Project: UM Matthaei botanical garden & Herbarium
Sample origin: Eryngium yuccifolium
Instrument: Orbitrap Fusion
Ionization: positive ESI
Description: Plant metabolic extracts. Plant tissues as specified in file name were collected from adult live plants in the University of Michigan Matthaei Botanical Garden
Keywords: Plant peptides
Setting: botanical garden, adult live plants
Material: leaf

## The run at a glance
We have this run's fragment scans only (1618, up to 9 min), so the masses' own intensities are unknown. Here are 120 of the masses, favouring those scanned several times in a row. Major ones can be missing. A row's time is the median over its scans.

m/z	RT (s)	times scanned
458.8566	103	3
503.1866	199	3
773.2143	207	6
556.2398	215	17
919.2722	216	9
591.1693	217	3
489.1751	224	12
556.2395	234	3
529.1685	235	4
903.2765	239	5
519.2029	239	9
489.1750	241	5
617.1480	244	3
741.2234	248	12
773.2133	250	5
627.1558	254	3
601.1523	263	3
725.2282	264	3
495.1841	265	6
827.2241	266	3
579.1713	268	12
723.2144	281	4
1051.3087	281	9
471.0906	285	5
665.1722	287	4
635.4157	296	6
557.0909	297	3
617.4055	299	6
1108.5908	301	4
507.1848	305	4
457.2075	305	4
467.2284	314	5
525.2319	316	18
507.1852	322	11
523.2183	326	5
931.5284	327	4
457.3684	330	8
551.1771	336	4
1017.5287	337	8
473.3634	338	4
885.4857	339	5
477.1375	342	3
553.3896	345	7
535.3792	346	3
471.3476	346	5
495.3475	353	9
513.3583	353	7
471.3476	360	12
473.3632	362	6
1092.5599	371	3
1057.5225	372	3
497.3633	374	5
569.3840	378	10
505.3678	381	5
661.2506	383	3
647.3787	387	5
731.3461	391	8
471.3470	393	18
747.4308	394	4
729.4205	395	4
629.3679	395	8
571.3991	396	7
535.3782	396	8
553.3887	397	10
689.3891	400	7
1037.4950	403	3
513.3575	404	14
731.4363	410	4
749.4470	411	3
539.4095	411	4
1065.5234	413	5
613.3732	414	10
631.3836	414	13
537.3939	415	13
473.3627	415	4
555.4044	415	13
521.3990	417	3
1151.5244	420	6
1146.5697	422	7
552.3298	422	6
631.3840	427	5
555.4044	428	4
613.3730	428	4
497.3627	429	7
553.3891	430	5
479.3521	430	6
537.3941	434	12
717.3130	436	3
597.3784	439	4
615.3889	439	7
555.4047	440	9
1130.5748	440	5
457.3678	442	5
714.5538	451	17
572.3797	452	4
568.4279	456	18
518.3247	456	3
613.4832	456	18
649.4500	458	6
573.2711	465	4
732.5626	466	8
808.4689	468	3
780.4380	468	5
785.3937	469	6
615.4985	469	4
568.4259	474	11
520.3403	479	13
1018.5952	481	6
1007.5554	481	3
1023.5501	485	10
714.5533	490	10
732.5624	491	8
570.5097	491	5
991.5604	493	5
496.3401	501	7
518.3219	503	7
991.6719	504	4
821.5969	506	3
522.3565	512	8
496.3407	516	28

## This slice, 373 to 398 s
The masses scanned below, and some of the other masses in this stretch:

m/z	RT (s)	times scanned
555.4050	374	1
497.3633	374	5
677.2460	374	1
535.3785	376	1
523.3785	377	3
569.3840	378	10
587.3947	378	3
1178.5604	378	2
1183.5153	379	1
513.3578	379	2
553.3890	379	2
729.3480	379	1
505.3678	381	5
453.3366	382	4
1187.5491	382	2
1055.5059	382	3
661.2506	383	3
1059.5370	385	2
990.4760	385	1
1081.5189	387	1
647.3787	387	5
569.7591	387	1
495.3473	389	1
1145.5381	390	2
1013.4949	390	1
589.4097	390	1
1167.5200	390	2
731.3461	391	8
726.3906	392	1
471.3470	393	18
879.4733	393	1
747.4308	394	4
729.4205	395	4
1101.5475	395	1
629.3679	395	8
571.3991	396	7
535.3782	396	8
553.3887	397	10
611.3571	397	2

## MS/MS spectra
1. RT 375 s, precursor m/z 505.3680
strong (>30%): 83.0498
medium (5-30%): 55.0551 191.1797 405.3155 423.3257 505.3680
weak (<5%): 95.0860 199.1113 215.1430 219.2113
Ion formula C34H49O3+; adduct and structure open. This ion alone may not settle the call.
Peak formulas, by exact mass:
- 505.3680 C34H49O3+ (precursor)
- 423.3257 C29H43O2+ (C5H6O lost)
- 405.3155 C29H41O+
- 215.1430 C15H19O+
- 191.1797 C14H23+
- 83.0498 C5H7O+
- 55.0551 C4H7+

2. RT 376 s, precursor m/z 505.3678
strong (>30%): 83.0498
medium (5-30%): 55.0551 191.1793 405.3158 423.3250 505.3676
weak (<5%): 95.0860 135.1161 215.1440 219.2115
Ion formula C34H49O3+; adduct and structure open. This ion alone may not settle the call.
Peak formulas, by exact mass:
- 505.3676 C34H49O3+ (precursor)
- 405.3158 C29H41O+
- 191.1793 C14H23+
- 83.0498 C5H7O+
- 55.0551 C4H7+

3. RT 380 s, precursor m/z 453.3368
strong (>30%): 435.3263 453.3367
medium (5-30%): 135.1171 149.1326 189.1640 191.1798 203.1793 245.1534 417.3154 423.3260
Ion formula C30H45O3+; adduct and structure open.
Peak formulas, by exact mass:
- 453.3367 C30H45O3+ (precursor)
- 435.3263 C30H43O2+ (H2O lost)
- 423.3260 C29H43O2+ (CH2O lost)
- 417.3154 C30H41O+ (2 H2O lost)
- 245.1534 C16H21O2+
- 203.1793 C15H23+
- 191.1798 C14H23+
- 189.1640 C14H21+
- 149.1326 C11H17+
- 135.1171 C10H15+

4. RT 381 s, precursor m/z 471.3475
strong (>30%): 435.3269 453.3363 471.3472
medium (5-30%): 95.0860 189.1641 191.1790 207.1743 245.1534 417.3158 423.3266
Ion formula C30H47O4+; adduct and structure open.
Peak formulas, by exact mass:
- 471.3472 C30H47O4+ (precursor)
- 453.3363 C30H45O3+ (H2O lost)
- 435.3269 C30H43O2+ (2 H2O lost)
- 423.3266 C29H43O2+ (CH4O2 lost)
- 417.3158 C30H41O+ (3 H2O lost)
- 245.1534 C16H21O2+
- 207.1743 C14H23O+
- 191.1790 C14H23+
- 189.1641 C14H21+
- 95.0860 C7H11+

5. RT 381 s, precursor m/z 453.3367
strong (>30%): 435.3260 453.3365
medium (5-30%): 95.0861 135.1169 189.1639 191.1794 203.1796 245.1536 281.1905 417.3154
Ion formula C30H45O3+; adduct and structure open.
Peak formulas, by exact mass:
- 453.3365 C30H45O3+ (precursor)
- 435.3260 C30H43O2+ (H2O lost)
- 417.3154 C30H41O+ (2 H2O lost)
- 281.1905 C20H25O+
- 245.1536 C16H21O2+
- 203.1796 C15H23+
- 191.1794 C14H23+
- 189.1639 C14H21+
- 135.1169 C10H15+
- 95.0861 C7H11+

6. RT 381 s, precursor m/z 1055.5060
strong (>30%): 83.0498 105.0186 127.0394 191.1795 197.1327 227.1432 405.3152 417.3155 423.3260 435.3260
Ion formula C52H79O22+; adduct and structure open.
Peak formulas, by exact mass:
- 435.3260 C30H43O2+
- 423.3260 C29H43O2+
- 417.3155 C30H41O+
- 405.3152 C29H41O+
- 227.1432 C16H19O+
- 197.1327 C15H17+
- 191.1795 C14H23+
- 127.0394 C6H7O3+
- 105.0186 C3H5O4+
- 83.0498 C5H7O+

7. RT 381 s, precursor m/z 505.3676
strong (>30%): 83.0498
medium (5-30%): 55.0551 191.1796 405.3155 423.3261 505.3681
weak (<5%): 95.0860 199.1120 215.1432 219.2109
Ion formula C34H49O3+; adduct and structure open. This ion alone may not settle the call.
Peak formulas, by exact mass:
- 505.3681 C34H49O3+ (precursor)
- 423.3261 C29H43O2+ (C5H6O lost)
- 405.3155 C29H41O+
- 215.1432 C15H19O+
- 191.1796 C14H23+
- 83.0498 C5H7O+
- 55.0551 C4H7+

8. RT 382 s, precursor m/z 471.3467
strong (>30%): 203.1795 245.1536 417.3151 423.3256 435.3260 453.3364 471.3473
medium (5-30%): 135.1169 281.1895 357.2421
Ion formula C30H47O4+; adduct and structure open.
Peak formulas, by exact mass:
- 471.3473 C30H47O4+ (precursor)
- 453.3364 C30H45O3+ (H2O lost)
- 435.3260 C30H43O2+ (2 H2O lost)
- 423.3256 C29H43O2+ (CH4O2 lost)
- 417.3151 C30H41O+ (3 H2O lost)
- 245.1536 C16H21O2+
- 203.1795 C15H23+
- 135.1169 C10H15+

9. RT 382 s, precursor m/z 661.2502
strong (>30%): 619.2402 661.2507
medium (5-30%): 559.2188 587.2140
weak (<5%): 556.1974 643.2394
Formula C33H40O14 ([M+H]+), rings plus double bonds: 14. No structure assigned.
Peak formulas, by exact mass:
- 661.2507 C33H41O14+ (precursor)
- 619.2402 C31H39O13+ (C2H2O lost)
- 587.2140 C30H35O12+ (C3H6O2 lost)
- 559.2188 C29H35O11+

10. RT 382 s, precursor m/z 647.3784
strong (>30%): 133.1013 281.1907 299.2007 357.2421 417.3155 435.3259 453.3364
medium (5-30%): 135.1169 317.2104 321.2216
Ion formula C36H55O10+; adduct and structure open.
Peak formulas, by exact mass:
- 453.3364 C30H45O3+
- 435.3259 C30H43O2+
- 417.3155 C30H41O+
- 321.2216 C23H29O+
- 299.2007 C20H27O2+
- 281.1907 C20H25O+
- 135.1169 C10H15+
- 133.1013 C10H13+

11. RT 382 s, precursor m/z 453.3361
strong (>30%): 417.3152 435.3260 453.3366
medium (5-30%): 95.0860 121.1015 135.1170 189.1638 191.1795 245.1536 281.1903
Ion formula C30H45O3+; adduct and structure open.
Peak formulas, by exact mass:
- 453.3366 C30H45O3+ (precursor)
- 435.3260 C30H43O2+ (H2O lost)
- 417.3152 C30H41O+ (2 H2O lost)
- 281.1903 C20H25O+
- 245.1536 C16H21O2+
- 191.1795 C14H23+
- 189.1638 C14H21+
- 135.1170 C10H15+
- 121.1015 C9H13+
- 95.0860 C7H11+

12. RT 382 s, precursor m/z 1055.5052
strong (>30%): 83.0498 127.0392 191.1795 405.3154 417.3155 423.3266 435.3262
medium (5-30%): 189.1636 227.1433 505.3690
Ion formula C52H79O22+; adduct and structure open.
Peak formulas, by exact mass:
- 505.3690 C34H49O3+
- 435.3262 C30H43O2+
- 423.3266 C29H43O2+
- 417.3155 C30H41O+
- 405.3154 C29H41O+
- 227.1433 C16H19O+
- 191.1795 C14H23+
- 189.1636 C14H21+
- 127.0392 C6H7O3+
- 83.0498 C5H7O+

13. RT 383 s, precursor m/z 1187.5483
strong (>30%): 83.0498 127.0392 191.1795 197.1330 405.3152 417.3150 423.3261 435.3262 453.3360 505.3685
Ion formula probably C57H87O26+.
Peak formulas, by exact mass:
- 505.3685 C34H49O3+
- 453.3360 C30H45O3+
- 435.3262 C30H43O2+
- 423.3261 C29H43O2+
- 417.3150 C30H41O+
- 405.3152 C29H41O+
- 197.1330 C15H17+
- 191.1795 C14H23+
- 127.0392 C6H7O3+
- 83.0498 C5H7O+

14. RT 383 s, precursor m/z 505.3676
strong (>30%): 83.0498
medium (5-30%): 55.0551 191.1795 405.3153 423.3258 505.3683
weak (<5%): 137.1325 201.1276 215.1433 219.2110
Ion formula C34H49O3+; adduct and structure open. This ion alone may not settle the call.
Peak formulas, by exact mass:
- 505.3683 C34H49O3+ (precursor)
- 423.3258 C29H43O2+ (C5H6O lost)
- 405.3153 C29H41O+
- 215.1433 C15H19O+
- 191.1795 C14H23+
- 83.0498 C5H7O+
- 55.0551 C4H7+

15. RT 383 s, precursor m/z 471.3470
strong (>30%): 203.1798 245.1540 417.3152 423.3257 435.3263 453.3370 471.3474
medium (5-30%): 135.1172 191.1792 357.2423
Ion formula C30H47O4+; adduct and structure open.
Peak formulas, by exact mass:
- 471.3474 C30H47O4+ (precursor)
- 453.3370 C30H45O3+ (H2O lost)
- 435.3263 C30H43O2+ (2 H2O lost)
- 423.3257 C29H43O2+ (CH4O2 lost)
- 417.3152 C30H41O+ (3 H2O lost)
- 357.2423 C23H33O3+
- 245.1540 C16H21O2+
- 203.1798 C15H23+
- 191.1792 C14H23+
- 135.1172 C10H15+

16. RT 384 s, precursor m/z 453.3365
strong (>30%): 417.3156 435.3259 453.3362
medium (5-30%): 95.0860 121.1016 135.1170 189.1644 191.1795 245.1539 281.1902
Ion formula C30H45O3+; adduct and structure open.
Peak formulas, by exact mass:
- 453.3362 C30H45O3+ (precursor)
- 435.3259 C30H43O2+ (H2O lost)
- 417.3156 C30H41O+ (2 H2O lost)
- 281.1902 C20H25O+
- 245.1539 C16H21O2+
- 191.1795 C14H23+
- 189.1644 C14H21+
- 135.1170 C10H15+
- 121.1016 C9H13+
- 95.0860 C7H11+

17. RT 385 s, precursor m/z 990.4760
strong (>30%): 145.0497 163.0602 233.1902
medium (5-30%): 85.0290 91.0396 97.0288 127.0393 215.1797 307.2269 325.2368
Low-mass fragments fit 127.0393 C6H7O3+, 97.0288 C5H5O2+, 91.0396 C3H7O3+, 85.0290 C4H5O2+.

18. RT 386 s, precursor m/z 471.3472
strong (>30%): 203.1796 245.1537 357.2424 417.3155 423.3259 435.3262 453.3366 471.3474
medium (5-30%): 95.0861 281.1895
Ion formula C30H47O4+; adduct and structure open.
Peak formulas, by exact mass:
- 471.3474 C30H47O4+ (precursor)
- 453.3366 C30H45O3+ (H2O lost)
- 435.3262 C30H43O2+ (2 H2O lost)
- 423.3259 C29H43O2+ (CH4O2 lost)
- 417.3155 C30H41O+ (3 H2O lost)
- 357.2424 C23H33O3+
- 245.1537 C16H21O2+
- 203.1796 C15H23+
- 95.0861 C7H11+

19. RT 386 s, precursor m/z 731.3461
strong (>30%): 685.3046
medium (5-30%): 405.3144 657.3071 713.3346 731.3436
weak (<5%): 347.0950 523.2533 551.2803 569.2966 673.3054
Best formula C40H47FN4O8 as [M+H]+; not identified further.
Peak formulas, by exact mass:
- 731.3436 C40H48FN4O8+ (precursor)
- 713.3346 C40H46FN4O7+ (H2O lost)
- 685.3046 C38H42FN4O7+ (C2H6O lost)
- 673.3054 C37H42FN4O7+ (C3H6O lost)

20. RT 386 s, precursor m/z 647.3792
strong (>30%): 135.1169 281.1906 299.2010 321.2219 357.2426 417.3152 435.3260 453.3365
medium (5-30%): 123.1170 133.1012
Ion formula C36H55O10+; adduct and structure open.
Peak formulas, by exact mass:
- 453.3365 C30H45O3+
- 435.3260 C30H43O2+
- 417.3152 C30H41O+
- 357.2426 C23H33O3+
- 321.2219 C23H29O+
- 299.2010 C20H27O2+
- 281.1906 C20H25O+
- 135.1169 C10H15+
- 133.1012 C10H13+
- 123.1170 C9H15+

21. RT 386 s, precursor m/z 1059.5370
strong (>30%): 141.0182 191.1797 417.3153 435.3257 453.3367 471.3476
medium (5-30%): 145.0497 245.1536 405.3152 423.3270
Tentatively CC=C(C)C(=O)OC1C(O)C(C)(C)CC2C3=CCC4C5(C)CCC(OC6OC(C(=O)O)C(O)C(OC7OCC(O)C(O)C7O)C6OC6OC(CO)C(O)C(O)C6O)C(C)(C)C5CCC4(C)C3(C)C(O)C(O)C21CO or a related isomer (C52H82O22, [M+H]+).
Peak formulas, by exact mass:
- 471.3476 C30H47O4+
- 453.3367 C30H45O3+
- 435.3257 C30H43O2+
- 423.3270 C29H43O2+
- 417.3153 C30H41O+
- 405.3152 C29H41O+
- 245.1536 C16H21O2+
- 191.1797 C14H23+
- 145.0497 C6H9O4+
- 141.0182 C6H5O4+

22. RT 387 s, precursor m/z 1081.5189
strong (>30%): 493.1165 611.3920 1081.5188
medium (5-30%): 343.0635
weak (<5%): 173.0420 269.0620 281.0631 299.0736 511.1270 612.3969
Appears at about the same time as scan 21, and the two masses fit one molecule, C52H82O22, as [M+H]+ there and [M+Na]+ here. Without that clue: Tentatively Eryngioside 94A, CC=C(C)C(=O)OC1C(O)C2(CO)C(CC1(C)C)C1=CCC3C4(C)CCC(OC5OC(C(=O)O)C(O)C(OC6OCC(O)C(O)C6O)C5OC5OC(CO)C(O)C(O)C5O)C(C)(C)C4CCC3(C)C1(C)C(O)C2O or a related isomer (C52H82O22, [M+Na]+).
Peak formulas, by exact mass:
- 1081.5188 C52H82NaO22+ (precursor)
- 611.3920 C35H56NaO7+
- 493.1165 C17H26NaO15+
- 343.0635 C12H16NaO10+
- 299.0736 C11H16NaO8+

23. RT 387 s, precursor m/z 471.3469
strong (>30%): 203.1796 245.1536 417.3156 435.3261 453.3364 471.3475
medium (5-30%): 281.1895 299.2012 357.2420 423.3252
Ion formula C30H47O4+; adduct and structure open.
Peak formulas, by exact mass:
- 471.3475 C30H47O4+ (precursor)
- 453.3364 C30H45O3+ (H2O lost)
- 435.3261 C30H43O2+ (2 H2O lost)
- 417.3156 C30H41O+ (3 H2O lost)
- 299.2012 C20H27O2+
- 245.1536 C16H21O2+
- 203.1796 C15H23+

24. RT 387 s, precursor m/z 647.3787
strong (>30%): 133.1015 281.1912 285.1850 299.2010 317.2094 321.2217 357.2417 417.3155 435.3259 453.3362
Ion formula C36H55O10+; adduct and structure open.
Peak formulas, by exact mass:
- 453.3362 C30H45O3+
- 435.3259 C30H43O2+
- 417.3155 C30H41O+
- 321.2217 C23H29O+
- 299.2010 C20H27O2+
- 285.1850 C19H25O2+
- 281.1912 C20H25O+
- 133.1015 C10H13+

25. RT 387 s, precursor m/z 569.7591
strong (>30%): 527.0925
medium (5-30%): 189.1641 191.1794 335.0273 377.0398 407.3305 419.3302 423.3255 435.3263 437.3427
Not annotated.

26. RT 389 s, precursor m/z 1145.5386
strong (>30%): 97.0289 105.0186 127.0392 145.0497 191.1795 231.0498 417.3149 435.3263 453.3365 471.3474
Ion formula C55H85O25+; adduct and structure open.
Peak formulas, by exact mass:
- 471.3474 C30H47O4+
- 453.3365 C30H45O3+
- 435.3263 C30H43O2+
- 417.3149 C30H41O+
- 231.0498 C9H11O7+
- 191.1795 C14H23+
- 145.0497 C6H9O4+
- 127.0392 C6H7O3+
- 105.0186 C3H5O4+
- 97.0289 C5H5O2+

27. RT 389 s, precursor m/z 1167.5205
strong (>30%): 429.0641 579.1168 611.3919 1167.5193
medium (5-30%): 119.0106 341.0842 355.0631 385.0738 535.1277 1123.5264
Ion formula C55H84NaO25+; adduct and structure open. This ion alone may not settle the call. Some main peaks are unassigned, so the spectrum may be mixed.

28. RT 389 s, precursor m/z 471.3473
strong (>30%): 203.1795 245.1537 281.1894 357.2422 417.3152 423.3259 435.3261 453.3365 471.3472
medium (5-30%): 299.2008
Ion formula C30H47O4+; adduct and structure open.
Peak formulas, by exact mass:
- 471.3472 C30H47O4+ (precursor)
- 453.3365 C30H45O3+ (H2O lost)
- 435.3261 C30H43O2+ (2 H2O lost)
- 423.3259 C29H43O2+ (CH4O2 lost)
- 417.3152 C30H41O+ (3 H2O lost)
- 357.2422 C23H33O3+
- 299.2008 C20H27O2+
- 245.1537 C16H21O2+
- 203.1795 C15H23+

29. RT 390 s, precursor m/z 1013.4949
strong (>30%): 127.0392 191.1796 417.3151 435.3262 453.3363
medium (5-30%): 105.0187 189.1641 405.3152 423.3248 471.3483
Low-mass fragments fit 127.0392 C6H7O3+, 105.0187 C3H5O4+.

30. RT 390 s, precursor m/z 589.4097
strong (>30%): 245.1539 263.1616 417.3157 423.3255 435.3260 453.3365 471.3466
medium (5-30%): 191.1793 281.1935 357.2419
Ion formula probably C35H57O7+.
Peak formulas, by exact mass:
- 471.3466 C30H47O4+
- 453.3365 C30H45O3+
- 423.3255 C29H43O2+
- 245.1539 C16H21O2+
- 191.1793 C14H23+
Candidates for C35H56O7 [M+H]+, with the chance of each:
- 7% CC=C(C)C(=O)OCC1(C)C(O)CCC2(C)C1CCC1(C)C2CC=C2C3CC(C)(C)C(O)C(O)C3(CO)C(O)CC21C
- 5% CC=C(C)C(=O)OC1C(O)C(C)(C)CC2C3=CCC4C5(C)CCC(O)C(C)(C)C5CCC4(C)C3(C)C(O)C(O)C21CO
- 88% other

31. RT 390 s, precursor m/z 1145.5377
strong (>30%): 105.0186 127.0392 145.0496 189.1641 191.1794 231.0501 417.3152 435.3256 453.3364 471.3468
Ion formula C55H85O25+; adduct and structure open. Class: Prenol lipids.
Peak formulas, by exact mass:
- 471.3468 C30H47O4+
- 453.3364 C30H45O3+
- 435.3256 C30H43O2+
- 417.3152 C30H41O+
- 231.0501 C9H11O7+
- 191.1794 C14H23+
- 189.1641 C14H21+
- 145.0496 C6H9O4+
- 127.0392 C6H7O3+
- 105.0186 C3H5O4+

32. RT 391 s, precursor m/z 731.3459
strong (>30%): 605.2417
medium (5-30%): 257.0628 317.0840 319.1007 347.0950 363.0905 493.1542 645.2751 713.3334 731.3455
Ion formula probably C33H56NaO16+.
Peak formulas, by exact mass:
- 731.3455 C33H56NaO16+ (precursor)
- 605.2417 C25H42NaO15+
- 493.1542 C18H30NaO14+
- 363.0905 C12H20NaO11+
- 347.0950 C12H20NaO10+
- 319.1007 C11H20NaO9+

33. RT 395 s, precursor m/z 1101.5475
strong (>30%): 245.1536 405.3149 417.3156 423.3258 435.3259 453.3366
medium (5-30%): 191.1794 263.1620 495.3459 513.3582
Ion C54H85O23+, likely [M+H]+ of C54H84O23; structure open.
Peak formulas, by exact mass:
- 513.3582 C32H49O5+
- 453.3366 C30H45O3+
- 435.3259 C30H43O2+
- 423.3258 C29H43O2+
- 417.3156 C30H41O+
- 405.3149 C29H41O+
- 245.1536 C16H21O2+
- 191.1794 C14H23+
Candidates for C54H84O23 [M+H]+, with the chance of each:
- 21% Escin IIa, CC=C(C)C(=O)OC1C(OC(C)=O)C2(CO)C(O)CC3(C)C(=CCC4C5(C)CCC(OC6OC(C(=O)O)C(OC7OC(CO)C(O)C(O)C7O)C(O)C6OC6OCC(O)C(O)C6O)C(C)(CO)C5CCC43C)C2CC1(C)C
- 16% CC=C(C)C(=O)OC1C(OC(C)=O)C2(CO)C(CC1(C)C)C1=CCC3C4(C)CCC(OC5OC(C(=O)O)C(O)C(OC6OCC(O)C(O)C6O)C5OC5OC(CO)C(O)C(O)C5O)C(C)(C)C4CCC3(C)C1(C)C(O)C2O
- 10% Aesculioside IIf, CC=C(C)C(=O)OC1C(OC(C)=O)C2(CO)C(CC1(C)C)C1=CCC3C4(C)CCC(OC5OC(C(=O)O)C(O)C(OC6OC(CO)C(O)C6O)C5OC5OC(CO)C(O)C(O)C5O)C(C)(C)C4CCC3(C)C1(C)C(O)C2O
- 4% CC=C(C)C(=O)OC1C(OC(C)=O)C(C)(C)CC2C3=CCC4C5(C)CCC(OC6OC(C(=O)O)C(O)C(OC7OCC(O)C(O)C7O)C6OC6OC(CO)C(O)C(O)C6O)C(C)(C)C5CCC4(C)C3(C)C(O)C(O)C21CO
- 4% Sodium aescinate, CC(=O)OC(C)C(C)C(=O)OCC12C3CC4(C)C(=CCC5C6(C)CCC(OC7OC(C(=O)O)C(OC8OC(CO)C(O)C(O)C8O)C(O)C7OC7OCC(O)C(O)C7O)C(C)(CO)C6CCC54C)C1CC(C)(C)C(O3)C2O
- 45% other

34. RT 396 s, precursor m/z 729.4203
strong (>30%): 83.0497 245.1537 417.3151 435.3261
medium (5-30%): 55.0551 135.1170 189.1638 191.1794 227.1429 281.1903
Ion formula probably C41H61O11+.
Peak formulas, by exact mass:
- 435.3261 C30H43O2+
- 417.3151 C30H41O+
- 281.1903 C20H25O+
- 245.1537 C16H21O2+
- 227.1429 C16H19O+
- 191.1794 C14H23+
- 189.1638 C14H21+
- 135.1170 C10H15+
- 83.0497 C5H7O+
- 55.0551 C4H7+

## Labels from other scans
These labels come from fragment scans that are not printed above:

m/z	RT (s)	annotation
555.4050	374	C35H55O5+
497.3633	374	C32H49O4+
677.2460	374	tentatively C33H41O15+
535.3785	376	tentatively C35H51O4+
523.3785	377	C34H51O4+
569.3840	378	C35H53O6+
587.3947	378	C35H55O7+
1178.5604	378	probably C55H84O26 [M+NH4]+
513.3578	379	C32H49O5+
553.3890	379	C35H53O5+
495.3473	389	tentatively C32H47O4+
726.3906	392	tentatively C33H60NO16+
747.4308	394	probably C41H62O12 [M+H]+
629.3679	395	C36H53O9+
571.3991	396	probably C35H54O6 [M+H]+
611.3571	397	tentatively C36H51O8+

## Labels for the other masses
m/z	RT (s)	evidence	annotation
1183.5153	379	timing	probably [M+Na]+ of the molecule that gives 1178.5604 (C55H84O26)
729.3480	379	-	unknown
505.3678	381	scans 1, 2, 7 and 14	probably C34H49O3+
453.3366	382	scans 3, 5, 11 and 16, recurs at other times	C30H45O3+ (perhaps background, or a peak's tail)
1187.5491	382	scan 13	tentatively C57H87O26+
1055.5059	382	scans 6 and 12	C52H79O22+
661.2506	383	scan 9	probably C33H40O14 [M+H]+
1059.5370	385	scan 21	tentatively CC=C(C)C(=O)OC1C(O)C(C)(C)CC2C3=CCC4C5(C)CCC(OC6OC(C(=O)O)C(O)C(OC7OCC(O)C(O)C7O)C6OC6OC(CO)C(O)C(O)C6O)C(C)(C)C5CCC4(C)C3(C)C(O)C(O)C21CO or an isomer, C52H82O22 [M+H]+
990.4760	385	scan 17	unknown
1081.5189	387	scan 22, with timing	tentatively Eryngioside 94A or an isomer, C52H82O22 [M+Na]+, though it may just be [M+Na]+ of the molecule that gives 1059.5370 (C52H82O22)
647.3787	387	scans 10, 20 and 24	C36H55O10+
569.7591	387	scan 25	unknown
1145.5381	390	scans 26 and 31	C55H85O25+
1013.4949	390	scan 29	unknown
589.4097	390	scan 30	tentatively C35H57O7+
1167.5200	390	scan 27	probably C55H84NaO25+ (the spectrum may be mixed)
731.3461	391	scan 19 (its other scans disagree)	probably C40H47FN4O8 [M+H]+
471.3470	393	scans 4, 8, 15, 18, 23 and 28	C30H47O4+
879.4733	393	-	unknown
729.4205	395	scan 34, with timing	probably [M+H-H2O]+ of the molecule that gives 747.4308 (C41H62O12)
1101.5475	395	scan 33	probably C54H84O23 [M+H]+
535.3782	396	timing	probably [M+H-2H2O]+ of the molecule that gives 571.3991 (C35H54O6)
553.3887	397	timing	probably [M+H-H2O]+ of the molecule that gives 571.3991 (C35H54O6)

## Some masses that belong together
- At 378 s, 2 masses probably come from one molecule, C55H84O26: 1178.5604 [M+NH4]+ and 1183.5153 [M+Na]+.
- At 394 s, 2 masses probably come from one molecule, C41H62O12: 747.4308 [M+H]+ and 729.4205 [M+H-H2O]+.
- At 396 s, 3 masses probably come from one molecule, C35H54O6: 571.3991 [M+H]+, 553.3887 [M+H-H2O]+ and 535.3782 [M+H-2H2O]+.